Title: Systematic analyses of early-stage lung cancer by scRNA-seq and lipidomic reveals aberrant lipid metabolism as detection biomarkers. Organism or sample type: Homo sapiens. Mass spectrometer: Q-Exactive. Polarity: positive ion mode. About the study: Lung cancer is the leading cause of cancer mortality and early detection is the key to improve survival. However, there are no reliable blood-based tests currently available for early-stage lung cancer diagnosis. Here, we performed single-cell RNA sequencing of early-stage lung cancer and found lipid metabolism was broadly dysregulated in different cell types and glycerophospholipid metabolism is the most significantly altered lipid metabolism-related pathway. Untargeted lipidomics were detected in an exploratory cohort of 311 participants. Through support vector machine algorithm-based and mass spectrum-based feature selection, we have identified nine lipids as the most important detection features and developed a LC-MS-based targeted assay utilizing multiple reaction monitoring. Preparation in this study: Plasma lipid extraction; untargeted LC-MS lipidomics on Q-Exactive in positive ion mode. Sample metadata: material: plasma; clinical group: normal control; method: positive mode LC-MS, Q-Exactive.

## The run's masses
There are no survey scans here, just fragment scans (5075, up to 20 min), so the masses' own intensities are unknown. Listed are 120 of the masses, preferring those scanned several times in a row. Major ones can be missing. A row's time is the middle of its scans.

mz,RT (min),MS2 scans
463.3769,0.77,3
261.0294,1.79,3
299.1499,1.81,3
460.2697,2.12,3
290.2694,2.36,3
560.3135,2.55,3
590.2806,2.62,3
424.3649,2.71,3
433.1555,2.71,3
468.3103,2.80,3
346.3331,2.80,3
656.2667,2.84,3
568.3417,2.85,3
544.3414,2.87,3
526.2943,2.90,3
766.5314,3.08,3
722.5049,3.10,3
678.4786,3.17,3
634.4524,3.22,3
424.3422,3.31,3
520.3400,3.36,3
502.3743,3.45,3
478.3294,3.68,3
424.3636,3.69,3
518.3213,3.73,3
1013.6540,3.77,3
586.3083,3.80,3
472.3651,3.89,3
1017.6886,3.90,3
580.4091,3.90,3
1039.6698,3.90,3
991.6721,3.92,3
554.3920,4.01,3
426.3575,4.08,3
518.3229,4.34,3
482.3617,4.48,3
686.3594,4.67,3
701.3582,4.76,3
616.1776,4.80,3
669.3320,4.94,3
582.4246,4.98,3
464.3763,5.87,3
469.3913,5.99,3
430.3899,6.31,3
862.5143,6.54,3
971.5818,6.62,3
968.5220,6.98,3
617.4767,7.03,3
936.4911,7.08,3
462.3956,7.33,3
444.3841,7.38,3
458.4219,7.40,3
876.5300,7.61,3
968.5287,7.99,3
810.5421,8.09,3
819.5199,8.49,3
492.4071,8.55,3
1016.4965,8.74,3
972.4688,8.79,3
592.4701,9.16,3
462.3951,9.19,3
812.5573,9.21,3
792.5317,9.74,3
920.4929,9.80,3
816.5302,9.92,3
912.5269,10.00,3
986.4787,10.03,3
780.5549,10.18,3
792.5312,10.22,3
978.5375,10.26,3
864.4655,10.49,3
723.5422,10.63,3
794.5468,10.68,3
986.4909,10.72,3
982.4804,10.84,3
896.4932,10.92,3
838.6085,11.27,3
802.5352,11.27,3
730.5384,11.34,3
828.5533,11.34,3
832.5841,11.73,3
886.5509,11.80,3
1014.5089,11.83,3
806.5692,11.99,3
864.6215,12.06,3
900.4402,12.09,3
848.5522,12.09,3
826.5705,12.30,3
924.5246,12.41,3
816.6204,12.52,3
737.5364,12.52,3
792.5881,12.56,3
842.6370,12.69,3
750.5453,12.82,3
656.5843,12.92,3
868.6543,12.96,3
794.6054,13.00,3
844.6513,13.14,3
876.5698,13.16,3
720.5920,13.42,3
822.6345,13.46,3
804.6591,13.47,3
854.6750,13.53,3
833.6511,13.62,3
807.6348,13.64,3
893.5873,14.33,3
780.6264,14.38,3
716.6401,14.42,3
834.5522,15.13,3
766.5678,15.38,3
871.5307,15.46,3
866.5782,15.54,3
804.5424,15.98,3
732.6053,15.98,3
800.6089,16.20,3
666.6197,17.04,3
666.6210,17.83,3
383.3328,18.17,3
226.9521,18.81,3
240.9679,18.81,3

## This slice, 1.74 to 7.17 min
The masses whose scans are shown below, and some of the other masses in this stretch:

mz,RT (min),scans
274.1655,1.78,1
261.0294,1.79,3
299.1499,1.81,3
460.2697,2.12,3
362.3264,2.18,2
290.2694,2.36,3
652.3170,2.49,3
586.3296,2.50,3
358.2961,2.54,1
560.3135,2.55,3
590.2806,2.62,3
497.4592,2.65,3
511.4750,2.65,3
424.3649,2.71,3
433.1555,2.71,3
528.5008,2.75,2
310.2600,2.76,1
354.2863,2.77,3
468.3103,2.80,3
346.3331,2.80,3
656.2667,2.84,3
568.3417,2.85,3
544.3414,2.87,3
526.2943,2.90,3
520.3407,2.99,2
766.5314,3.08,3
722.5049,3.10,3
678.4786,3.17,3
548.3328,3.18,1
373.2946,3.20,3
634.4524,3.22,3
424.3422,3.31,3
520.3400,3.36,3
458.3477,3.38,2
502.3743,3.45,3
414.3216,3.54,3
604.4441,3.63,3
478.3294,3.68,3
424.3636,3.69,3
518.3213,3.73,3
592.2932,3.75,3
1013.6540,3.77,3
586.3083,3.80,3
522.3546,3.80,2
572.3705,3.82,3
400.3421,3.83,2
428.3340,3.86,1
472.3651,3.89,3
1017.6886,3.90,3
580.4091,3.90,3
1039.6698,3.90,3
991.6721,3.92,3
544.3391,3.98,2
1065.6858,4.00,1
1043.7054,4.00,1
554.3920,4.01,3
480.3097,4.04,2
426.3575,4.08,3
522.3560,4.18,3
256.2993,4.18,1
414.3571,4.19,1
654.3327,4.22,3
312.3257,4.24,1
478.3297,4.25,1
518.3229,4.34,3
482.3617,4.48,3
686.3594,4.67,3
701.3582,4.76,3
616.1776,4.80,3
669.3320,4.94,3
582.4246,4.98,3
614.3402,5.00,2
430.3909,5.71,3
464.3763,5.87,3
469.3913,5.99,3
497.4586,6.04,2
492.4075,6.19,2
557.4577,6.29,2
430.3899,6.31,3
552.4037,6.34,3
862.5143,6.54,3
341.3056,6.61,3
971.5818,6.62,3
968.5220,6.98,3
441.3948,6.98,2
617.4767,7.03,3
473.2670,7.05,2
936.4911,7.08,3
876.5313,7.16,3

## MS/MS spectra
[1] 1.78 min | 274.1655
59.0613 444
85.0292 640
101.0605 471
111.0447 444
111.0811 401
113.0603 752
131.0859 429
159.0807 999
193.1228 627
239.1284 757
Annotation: [M+H]+ of CAR 6:1;O, C13H23NO5 (rule-based lipid annotation).
Peaks: 239.1284 C13H19O4+ (H2O + NH3 lost); 193.1228 C12H17O2+; 159.0807 C11H11O+; 131.0859 C10H11+; 113.0603 C6H9O2+; 111.0811 C7H11O+; 111.0447 C6H7O2+; 101.0605 C5H9O2+; 85.0292 C4H5O2+

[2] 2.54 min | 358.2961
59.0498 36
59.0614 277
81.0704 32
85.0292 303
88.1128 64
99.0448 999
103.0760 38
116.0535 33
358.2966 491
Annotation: Ion formula C20H40NO4+; adduct and structure open. Class: Fatty Acyls.
Peaks: 358.2966 C20H40NO4+ precursor; 99.0448 C5H7O2+; 88.1128 C5H14N+; 85.0292 C4H5O2+

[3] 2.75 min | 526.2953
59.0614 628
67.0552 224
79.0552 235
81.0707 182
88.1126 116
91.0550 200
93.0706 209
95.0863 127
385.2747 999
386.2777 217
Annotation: Level 3: LPE 22:6 | C27H44NO7P | [M+H]+.
Peaks: 95.0863 C7H11+; 93.0706 C7H9+; 91.0550 C7H7+; 88.1126 C5H14N+; 81.0707 C6H9+; 79.0552 C6H7+; 67.0552 C5H7+

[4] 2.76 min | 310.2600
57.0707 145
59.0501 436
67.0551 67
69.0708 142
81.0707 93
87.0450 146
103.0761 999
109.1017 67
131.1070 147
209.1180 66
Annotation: Ion C15H36NO5+, likely [M+NH4]+ of C15H32O5; structure open. Class: Organooxygen compounds.
Peaks: 131.1070 C7H15O2+; 109.1017 C8H13+; 103.0761 C5H11O2+; 87.0450 C4H7O2+; 81.0707 C6H9+; 69.0708 C5H9+; 67.0551 C5H7+; 59.0501 C3H7O+; 57.0707 C4H9+
Ranked candidates for C15H32O5 [M+NH4]+: CCCCOCCOCCOCOCCOCCCC (in silico), p=0.19; other, p=0.81

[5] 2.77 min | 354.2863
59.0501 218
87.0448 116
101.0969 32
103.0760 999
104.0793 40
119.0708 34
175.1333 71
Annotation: Ion C17H40NO6+, likely [M+NH4]+ of C17H36O6; structure open. Class: Organooxygen compounds.
Peaks: 175.1333 C9H19O3+; 103.0760 C5H11O2+; 87.0448 C4H7O2+; 59.0501 C3H7O+
Ranked candidates for C17H36O6 [M+NH4]+: CCCCOCCOCCOCOCCOCCOCCCC, p=0.42; other, p=0.58

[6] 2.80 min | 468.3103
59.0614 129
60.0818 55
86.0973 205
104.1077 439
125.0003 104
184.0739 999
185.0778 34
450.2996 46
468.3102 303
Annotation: Lipid: LPC 14:0 (C22H46NO7P, [M+H]+).
Peaks: 468.3102 C22H47NO7P+ precursor; 450.2996 C22H45NO6P+ (H2O lost); 184.0739 C5H15NO4P+; 125.0003 C2H6O4P+; 104.1077 C5H14NO+; 86.0973 C5H12N+; 60.0818 C3H10N+

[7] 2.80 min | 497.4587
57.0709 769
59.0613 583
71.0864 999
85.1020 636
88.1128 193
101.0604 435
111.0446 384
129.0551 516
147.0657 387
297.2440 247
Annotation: Ion formula C31H61O4+; adduct and structure open. Class: Fatty Acyls.
Peaks: 297.2440 C18H33O3+; 147.0657 C6H11O4+; 129.0551 C6H9O3+; 111.0446 C6H7O2+; 101.0604 C5H9O2+; 85.1020 C6H13+; 71.0864 C5H11+; 57.0709 C4H9+

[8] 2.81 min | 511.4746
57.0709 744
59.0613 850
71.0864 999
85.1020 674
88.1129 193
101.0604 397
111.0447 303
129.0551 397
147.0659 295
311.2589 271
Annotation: Ion formula C32H63O4+; adduct and structure open. Class: Fatty Acyls.
Peaks: 311.2589 C19H35O3+; 147.0659 C6H11O4+; 129.0551 C6H9O3+; 111.0447 C6H7O2+; 101.0604 C5H9O2+; 85.1020 C6H13+; 71.0864 C5H11+; 57.0709 C4H9+

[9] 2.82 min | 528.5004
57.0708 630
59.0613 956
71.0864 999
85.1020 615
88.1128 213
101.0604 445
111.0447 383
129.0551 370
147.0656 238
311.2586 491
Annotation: Ion formula C32H66NO4+; adduct and structure open. Class: Fatty Acyls.
Peaks: 147.0656 C6H11O4+; 129.0551 C6H9O3+; 111.0447 C6H7O2+; 101.0604 C5H9O2+; 85.1020 C6H13+; 71.0864 C5H11+; 57.0708 C4H9+

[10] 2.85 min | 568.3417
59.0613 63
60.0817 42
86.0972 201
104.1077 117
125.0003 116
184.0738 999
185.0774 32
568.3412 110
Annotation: [M+H]+ of LPC 22:6, C30H50NO7P (rule-based lipid annotation).
Peaks: 568.3412 C30H51NO7P+ precursor; 184.0738 C5H15NO4P+; 125.0003 C2H6O4P+; 104.1077 C5H14NO+; 86.0972 C5H12N+; 60.0817 C3H10N+

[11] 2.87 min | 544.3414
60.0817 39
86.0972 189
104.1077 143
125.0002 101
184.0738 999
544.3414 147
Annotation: [M+H]+ of LPC 20:4, C28H50NO7P (rule-based lipid annotation). Double-bond position and branching are not determined.
Peaks: 544.3414 C28H51NO7P+ precursor; 184.0738 C5H15NO4P+; 125.0002 C2H6O4P+; 104.1077 C5H14NO+; 86.0972 C5H12N+

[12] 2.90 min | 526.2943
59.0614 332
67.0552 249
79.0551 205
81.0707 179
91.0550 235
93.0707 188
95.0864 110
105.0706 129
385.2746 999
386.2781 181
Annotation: LPE 22:6, C27H44NO7P, [M+H]+; lysophosphatidylethanolamine by its class-specific fragments.
Peaks: 105.0706 C8H9+; 95.0864 C7H11+; 93.0707 C7H9+; 91.0550 C7H7+; 81.0707 C6H9+; 79.0551 C6H7+; 67.0552 C5H7+

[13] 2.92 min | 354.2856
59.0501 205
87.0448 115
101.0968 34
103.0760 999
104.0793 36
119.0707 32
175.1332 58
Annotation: Ion C17H40NO6+, likely [M+NH4]+ of C17H36O6; structure open. Class: Organooxygen compounds.
Peaks: 175.1332 C9H19O3+; 103.0760 C5H11O2+; 87.0448 C4H7O2+; 59.0501 C3H7O+
Ranked candidates for C17H36O6 [M+NH4]+: CCCCOCCOCCOCOCCOCCOCCCC, p=0.42; other, p=0.58

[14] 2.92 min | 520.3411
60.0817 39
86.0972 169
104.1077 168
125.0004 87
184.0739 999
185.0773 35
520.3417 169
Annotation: Fragments are those of a lysophosphatidylcholine. Mass fits LPC 18:2, C26H50NO7P, as [M+H]+.
Peaks: 520.3417 C26H51NO7P+ precursor; 184.0739 C5H15NO4P+; 125.0004 C2H6O4P+; 104.1077 C5H14NO+; 86.0972 C5H12N+

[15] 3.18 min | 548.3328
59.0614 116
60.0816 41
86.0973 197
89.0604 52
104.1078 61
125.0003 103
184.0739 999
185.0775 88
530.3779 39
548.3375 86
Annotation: Ion formula C27H51NO8P+; adduct and structure open.
Peaks: 548.3375 C27H51NO8P+ precursor; 184.0739 C5H15NO4P+; 125.0003 C2H6O4P+; 104.1078 C5H14NO+; 86.0973 C5H12N+; 60.0816 C3H10N+

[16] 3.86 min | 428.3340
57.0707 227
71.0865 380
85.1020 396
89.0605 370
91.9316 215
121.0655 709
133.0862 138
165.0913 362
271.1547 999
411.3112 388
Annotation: Ion C24H46NO5+, likely [M+NH4]+ of C24H42O5; structure open.
Peaks: 411.3112 C24H43O5+ (NH3 lost); 271.1547 C14H23O5+; 165.0913 C10H13O2+; 121.0655 C8H9O+; 85.1020 C6H13+; 71.0865 C5H11+; 57.0707 C4H9+

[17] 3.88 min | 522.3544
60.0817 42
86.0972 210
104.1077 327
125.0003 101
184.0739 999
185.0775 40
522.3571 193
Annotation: LPC 18:1, C26H52NO7P, [M+H]+; lysophosphatidylcholine by its class-specific fragments.
Peaks: 522.3571 C26H53NO7P+ precursor; 184.0739 C5H15NO4P+; 125.0003 C2H6O4P+; 104.1077 C5H14NO+; 86.0972 C5H12N+; 60.0817 C3H10N+

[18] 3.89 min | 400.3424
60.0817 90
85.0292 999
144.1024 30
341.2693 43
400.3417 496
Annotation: Ion formula C23H46NO4+; adduct and structure open. Class: Fatty Acyls.
Peaks: 400.3417 C23H46NO4+ precursor; 341.2693 C20H37O4+ (C3H9N lost); 85.0292 C4H5O2+; 60.0817 C3H10N+

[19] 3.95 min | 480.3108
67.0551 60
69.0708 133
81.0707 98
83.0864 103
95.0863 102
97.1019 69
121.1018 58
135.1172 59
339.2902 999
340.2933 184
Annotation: Fragments are those of a lysophosphatidylethanolamine. Mass fits LPE 18:1, C23H46NO7P, as [M+H]+.
Peaks: 339.2902 C21H39O3+; 135.1172 C10H15+; 121.1018 C9H13+; 97.1019 C7H13+; 95.0863 C7H11+; 83.0864 C6H11+; 81.0707 C6H9+; 69.0708 C5H9+; 67.0551 C5H7+

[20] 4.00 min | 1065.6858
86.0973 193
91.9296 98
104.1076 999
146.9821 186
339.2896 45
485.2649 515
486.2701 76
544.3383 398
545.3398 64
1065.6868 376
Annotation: Ion formula C52H104N2NaO14P2+; adduct and structure open. Class: Glycerophospholipids.
Peaks: 1065.6868 C52H104N2NaO14P2+ precursor; 104.1076 C5H14NO+; 86.0973 C5H12N+

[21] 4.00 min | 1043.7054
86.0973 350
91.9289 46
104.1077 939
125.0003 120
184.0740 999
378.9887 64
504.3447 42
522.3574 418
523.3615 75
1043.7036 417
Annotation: Ion formula C52H105N2O14P2+; adduct and structure open. Class: Glycerophospholipids.
Peaks: 1043.7036 C52H105N2O14P2+ precursor; 184.0740 C5H15NO4P+; 125.0003 C2H6O4P+; 104.1077 C5H14NO+; 86.0973 C5H12N+

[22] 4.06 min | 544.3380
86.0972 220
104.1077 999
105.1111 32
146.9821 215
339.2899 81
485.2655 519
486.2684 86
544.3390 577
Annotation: Lipid LPC 18:1 (C26H52NO7P, [M+Na]+), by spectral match. Compound class: lysophosphatidylcholine.
Peaks: 544.3390 C26H52NNaO7P+ precursor; 146.9821 C2H5NaO4P+; 104.1077 C5H14NO+; 86.0972 C5H12N+

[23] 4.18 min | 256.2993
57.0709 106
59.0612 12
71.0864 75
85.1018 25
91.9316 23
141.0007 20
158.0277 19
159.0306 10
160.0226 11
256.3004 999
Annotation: Ion formula C17H38N+; adduct and structure open. Class: Organonitrogen compounds.
Peaks: 256.3004 C17H38N+ precursor; 85.1018 C6H13+; 71.0864 C5H11+; 57.0709 C4H9+

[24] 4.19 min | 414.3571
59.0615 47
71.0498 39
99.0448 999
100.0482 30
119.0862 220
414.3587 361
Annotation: Ion formula C24H48NO4+; adduct and structure open.
Peaks: 414.3587 C24H48NO4+ precursor; 119.0862 C9H11+; 99.0448 C5H7O2+

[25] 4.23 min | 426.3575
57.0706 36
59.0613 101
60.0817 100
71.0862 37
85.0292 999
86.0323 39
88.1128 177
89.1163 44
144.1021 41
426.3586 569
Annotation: CAR 18:1, C25H47NO4, [M+H]+; acylcarnitine by its class-specific fragments.
Peaks: 426.3586 C25H48NO4+ precursor; 144.1021 C7H14NO2+; 88.1128 C5H14N+; 85.0292 C4H5O2+; 60.0817 C3H10N+

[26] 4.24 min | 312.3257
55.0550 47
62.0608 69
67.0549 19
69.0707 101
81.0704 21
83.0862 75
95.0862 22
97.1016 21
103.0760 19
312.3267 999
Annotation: Best ion formula, uncertain: C20H42NO+.
Peaks: 312.3267 C20H42NO+ precursor; 97.1016 C7H13+; 95.0862 C7H11+; 83.0862 C6H11+; 81.0704 C6H9+; 69.0707 C5H9+; 67.0549 C5H7+; 62.0608 C2H8NO+; 55.0550 C4H7+

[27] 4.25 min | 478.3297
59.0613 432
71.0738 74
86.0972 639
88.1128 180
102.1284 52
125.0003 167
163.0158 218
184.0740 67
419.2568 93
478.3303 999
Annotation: [M+H-H2O]+ of LPC 16:0, C24H50NO7P.
Peaks: 478.3303 C24H49NO6P+ precursor; 419.2568 C21H40O6P+ (C3H9N lost); 184.0740 C5H15NO4P+; 163.0158 C5H8O4P+; 125.0003 C2H6O4P+; 102.1284 C6H16N+; 88.1128 C5H14N+; 86.0972 C5H12N+

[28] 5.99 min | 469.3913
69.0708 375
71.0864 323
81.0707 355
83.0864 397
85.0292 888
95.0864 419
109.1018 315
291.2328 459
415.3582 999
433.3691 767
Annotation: Best ion formula, uncertain: C28H53O5+.
Peaks: 433.3691 C28H49O3+ (2 H2O lost); 415.3582 C28H47O2+ (3 H2O lost); 109.1018 C8H13+; 95.0864 C7H11+; 85.0292 C4H5O2+; 83.0864 C6H11+; 81.0707 C6H9+; 71.0864 C5H11+; 69.0708 C5H9+

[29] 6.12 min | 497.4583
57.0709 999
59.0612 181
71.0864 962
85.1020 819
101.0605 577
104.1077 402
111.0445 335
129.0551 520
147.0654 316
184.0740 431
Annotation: By mass alone: 104.1077 C5H14NO+, 85.1020 C6H13+, 71.0864 C5H11+, 59.0612 C2H7N2+, 57.0709 C4H9+. Often a marker: 104.1077 (choline); isomers are possible.

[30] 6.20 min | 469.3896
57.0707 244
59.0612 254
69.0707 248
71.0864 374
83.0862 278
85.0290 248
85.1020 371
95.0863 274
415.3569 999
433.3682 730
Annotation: Best ion formula, uncertain: C28H53O5+. A better scan would help confirm this.
Peaks: 433.3682 C28H49O3+ (2 H2O lost); 415.3569 C28H47O2+ (3 H2O lost); 95.0863 C7H11+; 85.1020 C6H13+; 85.0290 C4H5O2+; 83.0862 C6H11+; 71.0864 C5H11+; 69.0707 C5H9+; 57.0707 C4H9+

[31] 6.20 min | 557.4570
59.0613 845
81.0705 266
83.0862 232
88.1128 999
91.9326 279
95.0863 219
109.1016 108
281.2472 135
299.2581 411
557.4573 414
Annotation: By mass alone: 109.1016 C8H13+, 95.0863 C7H11+, 88.1128 C5H14N+, 83.0862 C6H11+, 81.0705 C6H9+, 59.0613 C2H7N2+.

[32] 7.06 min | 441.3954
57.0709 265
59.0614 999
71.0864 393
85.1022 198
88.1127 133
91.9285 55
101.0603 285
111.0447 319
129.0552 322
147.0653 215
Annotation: Ion C27H53O4+, likely [M+H]+ of C27H52O4; structure open. Class: Fatty Acyls.
Peaks: 147.0653 C6H11O4+; 129.0552 C6H9O3+; 111.0447 C6H7O2+; 101.0603 C5H9O2+; 85.1022 C6H13+; 71.0864 C5H11+; 57.0709 C4H9+
Ranked candidates for C27H52O4 [M+H]+: CCCCCCCCCCCCCOC(=O)CCCCC(=O)OCCCCCCCC (in silico), p=0.14; other, p=0.86

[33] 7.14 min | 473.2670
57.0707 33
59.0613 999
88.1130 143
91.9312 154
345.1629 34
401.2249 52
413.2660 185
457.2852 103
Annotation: By mass alone: 88.1130 C5H14N+, 59.0613 C2H7N2+.

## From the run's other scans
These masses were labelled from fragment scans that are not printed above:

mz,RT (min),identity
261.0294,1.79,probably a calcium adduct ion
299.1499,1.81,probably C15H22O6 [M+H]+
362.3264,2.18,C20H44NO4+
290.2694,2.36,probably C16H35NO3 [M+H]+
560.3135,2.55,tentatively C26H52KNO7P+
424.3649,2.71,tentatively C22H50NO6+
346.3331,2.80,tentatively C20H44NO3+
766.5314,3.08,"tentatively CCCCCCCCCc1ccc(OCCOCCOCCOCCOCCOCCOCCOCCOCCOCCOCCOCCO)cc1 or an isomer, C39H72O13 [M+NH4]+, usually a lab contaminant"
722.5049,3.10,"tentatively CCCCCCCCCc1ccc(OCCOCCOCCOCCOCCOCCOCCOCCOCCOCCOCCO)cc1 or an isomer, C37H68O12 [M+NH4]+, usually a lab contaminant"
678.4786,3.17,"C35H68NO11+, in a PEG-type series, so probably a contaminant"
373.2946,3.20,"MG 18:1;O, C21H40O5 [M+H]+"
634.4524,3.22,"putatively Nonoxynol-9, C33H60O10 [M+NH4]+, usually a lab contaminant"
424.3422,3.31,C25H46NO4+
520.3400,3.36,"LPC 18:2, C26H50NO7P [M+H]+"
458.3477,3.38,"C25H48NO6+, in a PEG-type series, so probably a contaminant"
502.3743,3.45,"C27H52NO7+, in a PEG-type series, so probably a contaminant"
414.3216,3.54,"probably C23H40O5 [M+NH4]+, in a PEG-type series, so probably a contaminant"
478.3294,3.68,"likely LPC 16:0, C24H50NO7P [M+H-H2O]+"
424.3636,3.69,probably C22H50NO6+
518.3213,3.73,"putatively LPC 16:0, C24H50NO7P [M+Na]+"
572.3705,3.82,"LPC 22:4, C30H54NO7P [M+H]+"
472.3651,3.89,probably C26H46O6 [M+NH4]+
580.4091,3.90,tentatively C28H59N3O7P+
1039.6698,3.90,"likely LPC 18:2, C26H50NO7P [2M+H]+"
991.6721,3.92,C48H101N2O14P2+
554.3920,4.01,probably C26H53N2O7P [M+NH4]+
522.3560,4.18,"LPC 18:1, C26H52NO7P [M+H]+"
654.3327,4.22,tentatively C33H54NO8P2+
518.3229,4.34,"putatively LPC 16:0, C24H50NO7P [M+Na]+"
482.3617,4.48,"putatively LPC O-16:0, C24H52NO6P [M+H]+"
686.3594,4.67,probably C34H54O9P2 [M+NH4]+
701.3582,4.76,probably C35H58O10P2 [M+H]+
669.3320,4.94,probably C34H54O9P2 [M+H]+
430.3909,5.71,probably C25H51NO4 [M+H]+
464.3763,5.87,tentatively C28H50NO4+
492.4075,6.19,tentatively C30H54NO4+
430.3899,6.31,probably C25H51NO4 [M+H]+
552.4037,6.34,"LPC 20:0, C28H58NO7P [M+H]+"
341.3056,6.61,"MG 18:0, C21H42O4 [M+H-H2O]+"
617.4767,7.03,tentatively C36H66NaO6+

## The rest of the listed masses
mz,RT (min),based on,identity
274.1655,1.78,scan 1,"CAR 6:1;O, C13H23NO5 [M+H]+"
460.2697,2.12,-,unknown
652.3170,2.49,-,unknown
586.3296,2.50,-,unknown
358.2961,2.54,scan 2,C20H40NO4+
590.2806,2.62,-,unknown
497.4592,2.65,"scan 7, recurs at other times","C31H61O4+ (perhaps background, or a peak's tail)"
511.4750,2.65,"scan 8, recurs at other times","C32H63O4+ (perhaps background, or a peak's tail)"
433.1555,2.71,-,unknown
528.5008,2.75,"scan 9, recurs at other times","C32H66NO4+ (perhaps background, or a peak's tail)"
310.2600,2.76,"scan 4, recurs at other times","probably C15H32O5 [M+NH4]+ (perhaps background, or a peak's tail)"
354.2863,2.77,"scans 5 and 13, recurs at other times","probably C17H36O6 [M+NH4]+ (perhaps background, or a peak's tail)"
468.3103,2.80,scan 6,"LPC 14:0, C22H46NO7P [M+H]+"
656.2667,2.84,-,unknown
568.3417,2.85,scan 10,"LPC 22:6, C30H50NO7P [M+H]+"
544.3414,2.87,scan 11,"LPC 20:4, C28H50NO7P [M+H]+"
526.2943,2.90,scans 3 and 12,"LPE 22:6, C27H44NO7P [M+H]+"
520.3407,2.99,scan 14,"LPC 18:2, C26H50NO7P [M+H]+"
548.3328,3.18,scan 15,C27H51NO8P+
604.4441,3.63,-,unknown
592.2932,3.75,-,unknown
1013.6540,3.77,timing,probably [2M+Na]+ of the molecule that gives 518.3213 (putatively LPC 16:0)
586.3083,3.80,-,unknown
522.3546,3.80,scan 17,"LPC 18:1, C26H52NO7P [M+H]+"
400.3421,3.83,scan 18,C23H46NO4+
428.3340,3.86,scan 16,probably C24H42O5 [M+NH4]+
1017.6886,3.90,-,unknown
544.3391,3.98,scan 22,"putatively LPC 18:1, C26H52NO7P [M+Na]+"
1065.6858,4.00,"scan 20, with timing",probably [2M+Na]+ of the molecule that gives 544.3391 (putatively LPC 18:1)
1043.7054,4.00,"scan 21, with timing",probably [2M+H]+ of the molecule that gives 544.3391 (putatively LPC 18:1)
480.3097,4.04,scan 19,"LPE 18:1, C23H46NO7P [M+H]+"
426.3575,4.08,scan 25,"CAR 18:1, C25H47NO4 [M+H]+"
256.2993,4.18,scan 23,C17H38N+
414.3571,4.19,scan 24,C24H48NO4+
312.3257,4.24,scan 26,tentatively C20H42NO+
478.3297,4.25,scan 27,"LPC 16:0, C24H50NO7P [M+H-H2O]+"
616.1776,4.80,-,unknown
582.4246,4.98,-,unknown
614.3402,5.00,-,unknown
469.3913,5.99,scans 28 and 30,tentatively C28H53O5+
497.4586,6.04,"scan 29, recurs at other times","unknown (perhaps background, or a peak's tail)"
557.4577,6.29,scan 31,unknown
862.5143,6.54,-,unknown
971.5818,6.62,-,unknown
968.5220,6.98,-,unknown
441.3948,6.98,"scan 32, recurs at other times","probably C27H52O4 [M+H]+ (perhaps background, or a peak's tail)"
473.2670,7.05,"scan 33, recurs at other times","unknown (perhaps background, or a peak's tail)"
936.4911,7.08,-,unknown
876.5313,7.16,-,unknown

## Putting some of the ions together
- At 3.73 min, 2 masses probably come from one molecule, putatively LPC 16:0 (C24H50NO7P): 518.3213 [M+Na]+ and 1013.6540 [2M+Na]+.
- At 3.98 min, 3 masses probably come from one molecule, putatively LPC 18:1 (C26H52NO7P): 544.3391 [M+Na]+, 1043.7054 [2M+H]+ and 1065.6858 [2M+Na]+.